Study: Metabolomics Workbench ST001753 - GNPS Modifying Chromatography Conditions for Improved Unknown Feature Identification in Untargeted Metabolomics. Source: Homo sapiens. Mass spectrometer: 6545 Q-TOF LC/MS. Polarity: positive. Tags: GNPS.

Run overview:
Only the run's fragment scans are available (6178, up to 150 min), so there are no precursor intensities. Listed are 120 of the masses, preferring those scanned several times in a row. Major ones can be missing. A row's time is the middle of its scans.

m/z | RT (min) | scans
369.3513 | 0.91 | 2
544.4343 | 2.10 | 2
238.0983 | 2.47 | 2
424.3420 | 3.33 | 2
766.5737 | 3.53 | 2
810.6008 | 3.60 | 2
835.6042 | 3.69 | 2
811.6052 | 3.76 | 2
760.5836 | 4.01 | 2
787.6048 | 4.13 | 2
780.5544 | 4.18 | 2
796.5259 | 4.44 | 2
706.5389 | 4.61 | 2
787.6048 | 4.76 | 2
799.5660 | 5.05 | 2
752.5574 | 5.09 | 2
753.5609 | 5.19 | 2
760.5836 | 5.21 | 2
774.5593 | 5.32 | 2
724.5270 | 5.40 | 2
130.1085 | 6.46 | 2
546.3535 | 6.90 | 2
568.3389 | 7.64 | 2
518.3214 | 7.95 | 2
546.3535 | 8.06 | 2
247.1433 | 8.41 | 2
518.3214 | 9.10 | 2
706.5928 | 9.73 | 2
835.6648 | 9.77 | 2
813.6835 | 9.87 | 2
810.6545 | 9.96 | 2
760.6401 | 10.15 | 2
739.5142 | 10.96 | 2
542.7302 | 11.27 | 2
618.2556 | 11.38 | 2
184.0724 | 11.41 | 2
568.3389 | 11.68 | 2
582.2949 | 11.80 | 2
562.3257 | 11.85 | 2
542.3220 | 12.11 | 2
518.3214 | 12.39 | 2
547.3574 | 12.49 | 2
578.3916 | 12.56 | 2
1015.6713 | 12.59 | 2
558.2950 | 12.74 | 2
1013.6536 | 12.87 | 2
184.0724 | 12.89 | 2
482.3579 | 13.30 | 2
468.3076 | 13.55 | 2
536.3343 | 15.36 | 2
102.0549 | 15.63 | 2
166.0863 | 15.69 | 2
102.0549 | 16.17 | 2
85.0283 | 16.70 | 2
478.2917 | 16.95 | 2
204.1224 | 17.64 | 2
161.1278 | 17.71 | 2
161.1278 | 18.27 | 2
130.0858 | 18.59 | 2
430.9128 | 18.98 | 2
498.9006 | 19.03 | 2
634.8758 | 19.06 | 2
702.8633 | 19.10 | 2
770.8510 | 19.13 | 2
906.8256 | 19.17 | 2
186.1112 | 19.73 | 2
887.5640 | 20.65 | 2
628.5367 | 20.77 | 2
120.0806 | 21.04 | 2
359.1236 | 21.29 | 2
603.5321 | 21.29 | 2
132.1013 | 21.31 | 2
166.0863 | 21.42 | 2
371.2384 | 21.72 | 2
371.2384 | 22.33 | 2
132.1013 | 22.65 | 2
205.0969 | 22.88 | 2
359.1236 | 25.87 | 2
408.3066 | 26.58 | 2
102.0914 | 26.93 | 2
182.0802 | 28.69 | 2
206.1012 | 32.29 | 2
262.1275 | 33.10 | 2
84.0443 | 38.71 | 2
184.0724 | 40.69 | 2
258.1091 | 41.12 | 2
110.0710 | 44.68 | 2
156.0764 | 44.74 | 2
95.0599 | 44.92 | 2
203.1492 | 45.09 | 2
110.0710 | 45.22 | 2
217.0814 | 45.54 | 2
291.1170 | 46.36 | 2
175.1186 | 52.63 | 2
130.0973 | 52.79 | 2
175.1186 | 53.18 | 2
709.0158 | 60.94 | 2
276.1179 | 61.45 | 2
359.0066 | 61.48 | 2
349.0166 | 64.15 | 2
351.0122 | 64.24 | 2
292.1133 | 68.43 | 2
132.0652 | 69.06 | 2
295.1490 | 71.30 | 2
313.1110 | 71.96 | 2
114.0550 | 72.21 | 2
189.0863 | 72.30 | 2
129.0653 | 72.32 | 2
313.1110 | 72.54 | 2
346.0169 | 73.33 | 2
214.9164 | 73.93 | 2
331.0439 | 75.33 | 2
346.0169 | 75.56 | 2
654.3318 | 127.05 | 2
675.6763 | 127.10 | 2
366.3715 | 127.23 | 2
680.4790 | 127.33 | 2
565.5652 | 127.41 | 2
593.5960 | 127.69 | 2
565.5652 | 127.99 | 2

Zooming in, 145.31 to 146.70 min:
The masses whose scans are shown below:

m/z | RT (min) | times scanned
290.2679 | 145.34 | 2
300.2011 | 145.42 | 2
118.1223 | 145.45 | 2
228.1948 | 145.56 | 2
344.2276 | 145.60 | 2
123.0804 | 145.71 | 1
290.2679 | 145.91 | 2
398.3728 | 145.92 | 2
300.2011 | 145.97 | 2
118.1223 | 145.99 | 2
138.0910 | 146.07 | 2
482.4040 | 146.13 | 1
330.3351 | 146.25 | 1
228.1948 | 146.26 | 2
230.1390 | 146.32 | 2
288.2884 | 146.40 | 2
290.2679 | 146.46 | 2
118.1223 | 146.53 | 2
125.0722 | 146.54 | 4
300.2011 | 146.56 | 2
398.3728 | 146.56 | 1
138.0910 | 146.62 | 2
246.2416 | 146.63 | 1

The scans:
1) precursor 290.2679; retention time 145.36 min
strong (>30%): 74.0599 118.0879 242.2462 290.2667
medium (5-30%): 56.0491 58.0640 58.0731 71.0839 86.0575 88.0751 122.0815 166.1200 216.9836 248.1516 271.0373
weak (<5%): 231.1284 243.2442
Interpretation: Best ion formula, uncertain: C16H36NO3+. A better scan would help confirm this. Confidence 0.82.
Annotated peaks: 56.0491 C3H6N+; 74.0599 C3H8NO+; 88.0751 C4H10NO+; 122.0815 C4H12NO3+; 242.2462 C15H32NO+ (loss of CH4O2); 290.2667 C16H36NO3+ precursor

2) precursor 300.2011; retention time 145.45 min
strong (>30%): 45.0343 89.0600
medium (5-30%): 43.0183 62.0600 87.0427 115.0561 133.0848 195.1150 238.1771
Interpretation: [M+NH4]+ of C12H26O7, probably Hexaethylene glycol, OCCOCCOCCOCCOCCOCCO. Confidence 0.88.
Annotated peaks: 43.0183 C2H3O+; 45.0343 C2H5O+; 89.0600 C4H9O2+ from *CCOCCO; 133.0848 C6H13O3+ from *CCOCCOCCO
Ranked candidates for C12H26O7 [M+NH4]+: Hexaethylene glycol, OCCOCCOCCOCCOCCOCCO (0.88); other (0.12)

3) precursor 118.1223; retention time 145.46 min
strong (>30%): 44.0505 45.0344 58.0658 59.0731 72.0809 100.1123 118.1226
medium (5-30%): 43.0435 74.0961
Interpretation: [M+H]+ of C6H15NO, probably N,N-Diethylethanolamine, CCN(CC)CCO. Confidence 0.80.
Annotated peaks: 45.0344 C2H5O+ (loss of C4H11N); 58.0658 C3H8N+ (loss of C3H8O); 72.0809 C4H10N+ (loss of C2H6O); 74.0961 C4H12N+ (loss of C2H4O); 100.1123 C6H14N+ (loss of H2O); 118.1226 C6H16NO+ precursor
Ranked candidates for C6H15NO [M+H]+: N,N-Diethylethanolamine, CCN(CC)CCO (0.80); other (0.20)

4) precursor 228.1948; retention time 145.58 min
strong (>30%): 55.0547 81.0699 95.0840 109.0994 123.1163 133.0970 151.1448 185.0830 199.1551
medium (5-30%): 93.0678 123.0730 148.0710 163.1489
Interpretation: Composition C13H26NO2+; not identified further. Some main peaks are unassigned, so the spectrum may be mixed.

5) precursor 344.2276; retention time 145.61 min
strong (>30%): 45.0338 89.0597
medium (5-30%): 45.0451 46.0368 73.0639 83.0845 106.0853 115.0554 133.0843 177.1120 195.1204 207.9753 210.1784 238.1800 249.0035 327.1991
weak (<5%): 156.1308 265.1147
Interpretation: Best ion formula, uncertain: C14H34NO8+. Another ion of the same compound would help confirm this. Confidence 0.72.
Annotated peaks: 45.0338 C2H5O+; 73.0639 C4H9O+; 83.0845 C6H11+; 89.0597 C4H9O2+; 177.1120 C8H17O4+; 327.1991 C14H31O8+ (loss of NH3)

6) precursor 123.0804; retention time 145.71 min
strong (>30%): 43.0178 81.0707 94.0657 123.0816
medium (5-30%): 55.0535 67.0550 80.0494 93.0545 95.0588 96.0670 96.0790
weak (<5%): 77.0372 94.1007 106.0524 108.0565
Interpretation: Best ion formula, uncertain: C8H11O+. This spectrum alone may not be enough to confirm it.

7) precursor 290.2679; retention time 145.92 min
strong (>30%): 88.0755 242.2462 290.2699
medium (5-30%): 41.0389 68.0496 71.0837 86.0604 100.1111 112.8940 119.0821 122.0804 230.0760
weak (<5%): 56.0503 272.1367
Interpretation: Ion C16H36NO3+, likely [M+H]+ of C16H35NO3; structure open. Confidence 0.85.
Annotated peaks: 41.0389 C3H5+; 56.0503 C3H6N+; 68.0496 C4H6N+; 86.0604 C4H8NO+; 88.0755 C4H10NO+; 100.1111 C6H14N+; 122.0804 C4H12NO3+; 242.2462 C15H32NO+ (loss of CH4O2); 290.2699 C16H36NO3+ precursor

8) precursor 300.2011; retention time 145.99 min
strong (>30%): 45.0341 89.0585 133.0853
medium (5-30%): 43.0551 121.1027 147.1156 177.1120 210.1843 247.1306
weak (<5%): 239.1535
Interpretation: [M+NH4]+ of C12H26O7, probably Hexaethylene glycol, OCCOCCOCCOCCOCCOCCO. Confidence 0.89.
Annotated peaks: 43.0551 C3H7+; 45.0341 C2H5O+; 89.0585 C4H9O2+ from *CCOCCO; 133.0853 C6H13O3+ from *CCOCCOCCO; 147.1156 C11H15+
Ranked candidates for C12H26O7 [M+NH4]+: Hexaethylene glycol, OCCOCCOCCOCCOCCOCCO (0.89); other (0.11)

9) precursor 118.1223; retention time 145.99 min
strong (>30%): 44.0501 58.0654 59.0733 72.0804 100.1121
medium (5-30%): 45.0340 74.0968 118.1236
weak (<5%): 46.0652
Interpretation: [M+H]+ of C6H15NO, probably N,N-Diethylethanolamine, CCN(CC)CCO. Confidence 0.80.
Annotated peaks: 44.0501 C2H6N+ (loss of C4H10O); 45.0340 C2H5O+ (loss of C4H11N); 46.0652 C2H8N+ (loss of C4H8O); 58.0654 C3H8N+ (loss of C3H8O); 72.0804 C4H10N+ (loss of C2H6O); 74.0968 C4H12N+ (loss of C2H4O); 100.1121 C6H14N+ (loss of H2O); 118.1236 C6H16NO+ precursor
Ranked candidates for C6H15NO [M+H]+: N,N-Diethylethanolamine, CCN(CC)CCO (0.80); other (0.20)

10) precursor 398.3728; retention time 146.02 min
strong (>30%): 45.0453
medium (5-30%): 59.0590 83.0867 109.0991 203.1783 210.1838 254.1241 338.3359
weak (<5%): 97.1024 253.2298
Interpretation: Candidate ion formulas, none certain: C23H48N3O2+ 0.20.

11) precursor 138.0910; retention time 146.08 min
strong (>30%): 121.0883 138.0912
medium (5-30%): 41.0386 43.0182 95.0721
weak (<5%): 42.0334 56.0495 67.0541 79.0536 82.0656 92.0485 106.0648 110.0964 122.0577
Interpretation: Ion C8H12NO+, likely [M+H]+ of C8H11NO; structure open. Confidence 0.72.
Annotated peaks: 41.0386 C3H5+ (loss of C5H7NO); 42.0334 C2H4N+ (loss of C6H8O); 43.0182 C2H3O+ (loss of C6H9N); 56.0495 C3H6N+ (loss of C5H6O); 67.0541 C5H7+ (loss of C3H5NO); 79.0536 C6H7+ (loss of C2H5NO); 82.0656 C5H8N+ (loss of C3H4O); 92.0485 C6H6N+ (loss of C2H6O); 106.0648 C7H8N+ (loss of CH4O); 110.0964 C7H12N+ (loss of CO); 121.0883 C8H11N+•; 138.0912 C8H12NO+ precursor
Ranked candidates: 2,4,6-Trimethylpyridine 1-oxide, Cc1cc(C)[n+]([O-])c(C)c1 as [M+H]+ (0.25); 1-hydroxy-2,4,5-trimethylpyridin-1-ium, Cc1cc(C)[n+](O)cc1C as [M]+ (0.13); 1-hydroxy-2,3,6-trimethylpyridin-1-ium, Cc1ccc(C)[n+](O)c1C as [M]+ (0.09); 1-hydroxy-2,3,4-trimethylpyridin-1-ium, Cc1cc[n+](O)c(C)c1C as [M]+ (0.07); 2,3,5-trimethyl-1-oxidopyridin-1-ium, Cc1cc(C)c(C)[n+]([O-])c1 as [M+H]+ (0.04); other (0.42)

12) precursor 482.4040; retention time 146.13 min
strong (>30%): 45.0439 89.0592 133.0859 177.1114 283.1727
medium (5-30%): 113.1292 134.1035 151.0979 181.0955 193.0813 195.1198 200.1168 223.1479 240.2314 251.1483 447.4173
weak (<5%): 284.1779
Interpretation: By mass alone: 133.0859 C6H13O3+, 89.0592 C4H9O2+. Commonly read as 133.0859 (polyethylene glycol unit), 89.0592 (polyethylene glycol unit), though other structures fit.

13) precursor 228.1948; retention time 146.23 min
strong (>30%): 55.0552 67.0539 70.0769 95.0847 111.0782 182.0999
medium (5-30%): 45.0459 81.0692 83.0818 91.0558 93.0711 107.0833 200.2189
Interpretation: Composition C13H26NO2+; not identified further.

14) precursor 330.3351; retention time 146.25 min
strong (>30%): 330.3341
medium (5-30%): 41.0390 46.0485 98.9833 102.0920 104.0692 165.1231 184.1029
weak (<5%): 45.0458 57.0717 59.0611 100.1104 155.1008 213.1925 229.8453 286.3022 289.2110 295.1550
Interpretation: Best ion formula, uncertain: C20H44NO2+.

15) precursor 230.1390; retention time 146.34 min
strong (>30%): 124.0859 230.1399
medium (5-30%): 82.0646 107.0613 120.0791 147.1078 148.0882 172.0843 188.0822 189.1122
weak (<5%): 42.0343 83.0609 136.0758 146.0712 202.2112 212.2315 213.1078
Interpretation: Best ion formula, uncertain: C12H16N5+. This spectrum alone may not be enough to confirm it. Confidence 0.79.
Annotated peaks: 42.0343 C2H4N+; 82.0646 C5H8N+; 83.0609 C4H7N2+; 124.0859 C6H10N3+; 146.0712 C8H8N3+ (loss of C4H8N2); 189.1122 C10H13N4+ (loss of C2H3N); 230.1399 C12H16N5+ precursor

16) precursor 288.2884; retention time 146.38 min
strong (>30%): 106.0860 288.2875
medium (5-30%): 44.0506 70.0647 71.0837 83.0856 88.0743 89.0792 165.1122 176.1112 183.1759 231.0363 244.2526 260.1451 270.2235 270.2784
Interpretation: Best ion formula, uncertain: C17H38NO2+.

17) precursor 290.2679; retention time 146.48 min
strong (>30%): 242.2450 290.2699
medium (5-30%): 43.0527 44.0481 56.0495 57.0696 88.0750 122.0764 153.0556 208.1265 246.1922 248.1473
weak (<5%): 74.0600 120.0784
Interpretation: Composition C16H36NO3+; not identified further. A better scan would help confirm this.

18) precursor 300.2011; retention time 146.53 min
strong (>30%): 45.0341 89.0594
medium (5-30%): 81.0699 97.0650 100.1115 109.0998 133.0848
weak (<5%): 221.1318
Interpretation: [M+NH4]+ of C12H26O7, probably Hexaethylene glycol, OCCOCCOCCOCCOCCOCCO. Confidence 0.89.
Annotated peaks: 45.0341 C2H5O+; 81.0699 C6H9+; 89.0594 C4H9O2+ from *CCOCCO; 97.0650 C6H9O+; 133.0848 C6H13O3+ from *CCOCCOCCO
Ranked candidates for C12H26O7 [M+NH4]+: Hexaethylene glycol, OCCOCCOCCOCCOCCOCCO (0.89); other (0.11)

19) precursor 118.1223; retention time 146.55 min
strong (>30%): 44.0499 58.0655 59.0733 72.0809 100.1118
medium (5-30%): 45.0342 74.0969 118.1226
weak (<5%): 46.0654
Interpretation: [M+H]+ of C6H15NO, probably N,N-Diethylethanolamine, CCN(CC)CCO. Confidence 0.80. Class: Organonitrogen compounds.
Annotated peaks: 44.0499 C2H6N+ (loss of C4H10O); 45.0342 C2H5O+ (loss of C4H11N); 46.0654 C2H8N+ (loss of C4H8O); 58.0655 C3H8N+ (loss of C3H8O); 72.0809 C4H10N+ (loss of C2H6O); 74.0969 C4H12N+ (loss of C2H4O); 100.1118 C6H14N+ (loss of H2O); 118.1226 C6H16NO+ precursor
Ranked candidates for C6H15NO [M+H]+: N,N-Diethylethanolamine, CCN(CC)CCO (0.80); other (0.20)

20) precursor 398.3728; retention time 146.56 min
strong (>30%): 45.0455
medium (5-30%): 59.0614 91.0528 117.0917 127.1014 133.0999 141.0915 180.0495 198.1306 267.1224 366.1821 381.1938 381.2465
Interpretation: By mass alone: 141.0915 C8H13O2+, 117.0917 C6H13O2+.

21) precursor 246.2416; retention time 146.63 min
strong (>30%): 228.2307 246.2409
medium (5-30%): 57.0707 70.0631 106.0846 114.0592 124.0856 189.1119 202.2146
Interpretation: Ion C14H32NO2+, likely [M+H]+ of C14H31NO2; structure open. A better scan would help confirm this. Confidence 0.82.
Annotated peaks: 57.0707 C4H9+; 228.2307 C14H30NO+ (loss of H2O); 246.2409 C14H32NO2+ precursor
Ranked candidates: 2-[decyl(2-hydroxyethyl)amino]ethanol, CCCCCCCCCCN(CCO)CCO as [M+H]+ (0.34); Myristic acid, CCCCCCCCCCCCCC(=O)O as [M+NH4]+ (0.03); other (0.63)

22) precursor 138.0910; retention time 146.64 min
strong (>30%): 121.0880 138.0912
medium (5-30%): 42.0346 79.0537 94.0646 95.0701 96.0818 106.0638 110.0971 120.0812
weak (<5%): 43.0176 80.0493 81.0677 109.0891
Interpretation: Composition C8H12NO+; not identified further. Confidence 1.00.
Annotated peaks: 42.0346 C2H4N+ (loss of C6H8O); 43.0176 C2H3O+ (loss of C6H9N); 79.0537 C6H7+ (loss of C2H5NO); 80.0493 C5H6N+ (loss of C3H6O); 94.0646 C6H8N+ (loss of C2H4O); 110.0971 C7H12N+ (loss of CO); 120.0812 C8H10N+ (loss of H2O); 121.0880 C8H11N+•; 138.0912 C8H12NO+ precursor
Ranked candidates: 2,4,6-Trimethylpyridine 1-oxide, Cc1cc(C)[n+]([O-])c(C)c1 as [M+H]+ (0.08); 1-hydroxy-2,3,6-trimethylpyridin-1-ium, Cc1ccc(C)[n+](O)c1C as [M]+ (0.06); other (0.86)

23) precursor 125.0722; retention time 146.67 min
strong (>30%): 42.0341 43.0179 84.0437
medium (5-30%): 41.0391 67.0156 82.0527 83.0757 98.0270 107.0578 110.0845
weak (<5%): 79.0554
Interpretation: Composition C6H9N2O+; not identified further. Confidence 0.92.
Annotated peaks: 41.0391 C3H5+ (loss of C3H4N2O); 42.0341 C2H4N+ (loss of C4H5NO); 43.0179 C2H3O+ (loss of C4H6N2); 84.0437 C4H6NO+ (loss of C2H3N)

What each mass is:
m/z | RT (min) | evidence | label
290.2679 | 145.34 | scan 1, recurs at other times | tentatively C16H36NO3+ (perhaps background, or a peak's tail)
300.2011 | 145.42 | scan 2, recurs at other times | likely Hexaethylene glycol, C12H26O7 [M+NH4]+, usually a lab contaminant (perhaps background, or a peak's tail)
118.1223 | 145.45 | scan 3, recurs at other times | likely N,N-Diethylethanolamine, C6H15NO [M+H]+, usually a lab contaminant (perhaps background, or a peak's tail)
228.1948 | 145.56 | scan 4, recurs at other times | probably C13H26NO2+ (the spectrum may be mixed) (perhaps background, or a peak's tail)
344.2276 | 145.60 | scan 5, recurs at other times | tentatively C14H34NO8+ (perhaps background, or a peak's tail)
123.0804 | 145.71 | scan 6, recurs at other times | tentatively C8H11O+ (perhaps background, or a peak's tail)
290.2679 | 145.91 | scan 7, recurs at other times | probably C16H35NO3 [M+H]+ (perhaps background, or a peak's tail)
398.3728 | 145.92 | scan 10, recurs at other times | unlabelled (perhaps background, or a peak's tail)
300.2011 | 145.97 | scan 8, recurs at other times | likely Hexaethylene glycol, C12H26O7 [M+NH4]+, usually a lab contaminant (perhaps background, or a peak's tail)
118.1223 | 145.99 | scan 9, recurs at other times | likely N,N-Diethylethanolamine, C6H15NO [M+H]+, usually a lab contaminant (perhaps background, or a peak's tail)
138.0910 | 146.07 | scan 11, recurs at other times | probably C8H11NO [M+H]+ (perhaps background, or a peak's tail)
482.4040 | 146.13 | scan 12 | unlabelled
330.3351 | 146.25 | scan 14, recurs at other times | tentatively C20H44NO2+ (perhaps background, or a peak's tail)
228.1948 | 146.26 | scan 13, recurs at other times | probably C13H26NO2+ (perhaps background, or a peak's tail)
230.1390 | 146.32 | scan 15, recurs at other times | tentatively C12H16N5+ (perhaps background, or a peak's tail)
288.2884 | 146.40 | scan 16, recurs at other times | tentatively C17H38NO2+ (perhaps background, or a peak's tail)
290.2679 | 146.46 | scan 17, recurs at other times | probably C16H36NO3+ (perhaps background, or a peak's tail)
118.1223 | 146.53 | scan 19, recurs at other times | likely N,N-Diethylethanolamine, C6H15NO [M+H]+, usually a lab contaminant (perhaps background, or a peak's tail)
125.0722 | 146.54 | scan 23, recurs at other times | C6H9N2O+ (perhaps background, or a peak's tail)
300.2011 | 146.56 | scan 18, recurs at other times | likely Hexaethylene glycol, C12H26O7 [M+NH4]+, usually a lab contaminant (perhaps background, or a peak's tail)
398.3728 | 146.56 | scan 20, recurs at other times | unlabelled (perhaps background, or a peak's tail)
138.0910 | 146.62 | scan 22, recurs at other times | C8H12NO+ (perhaps background, or a peak's tail)
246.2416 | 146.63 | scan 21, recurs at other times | probably C14H31NO2 [M+H]+ (perhaps background, or a peak's tail)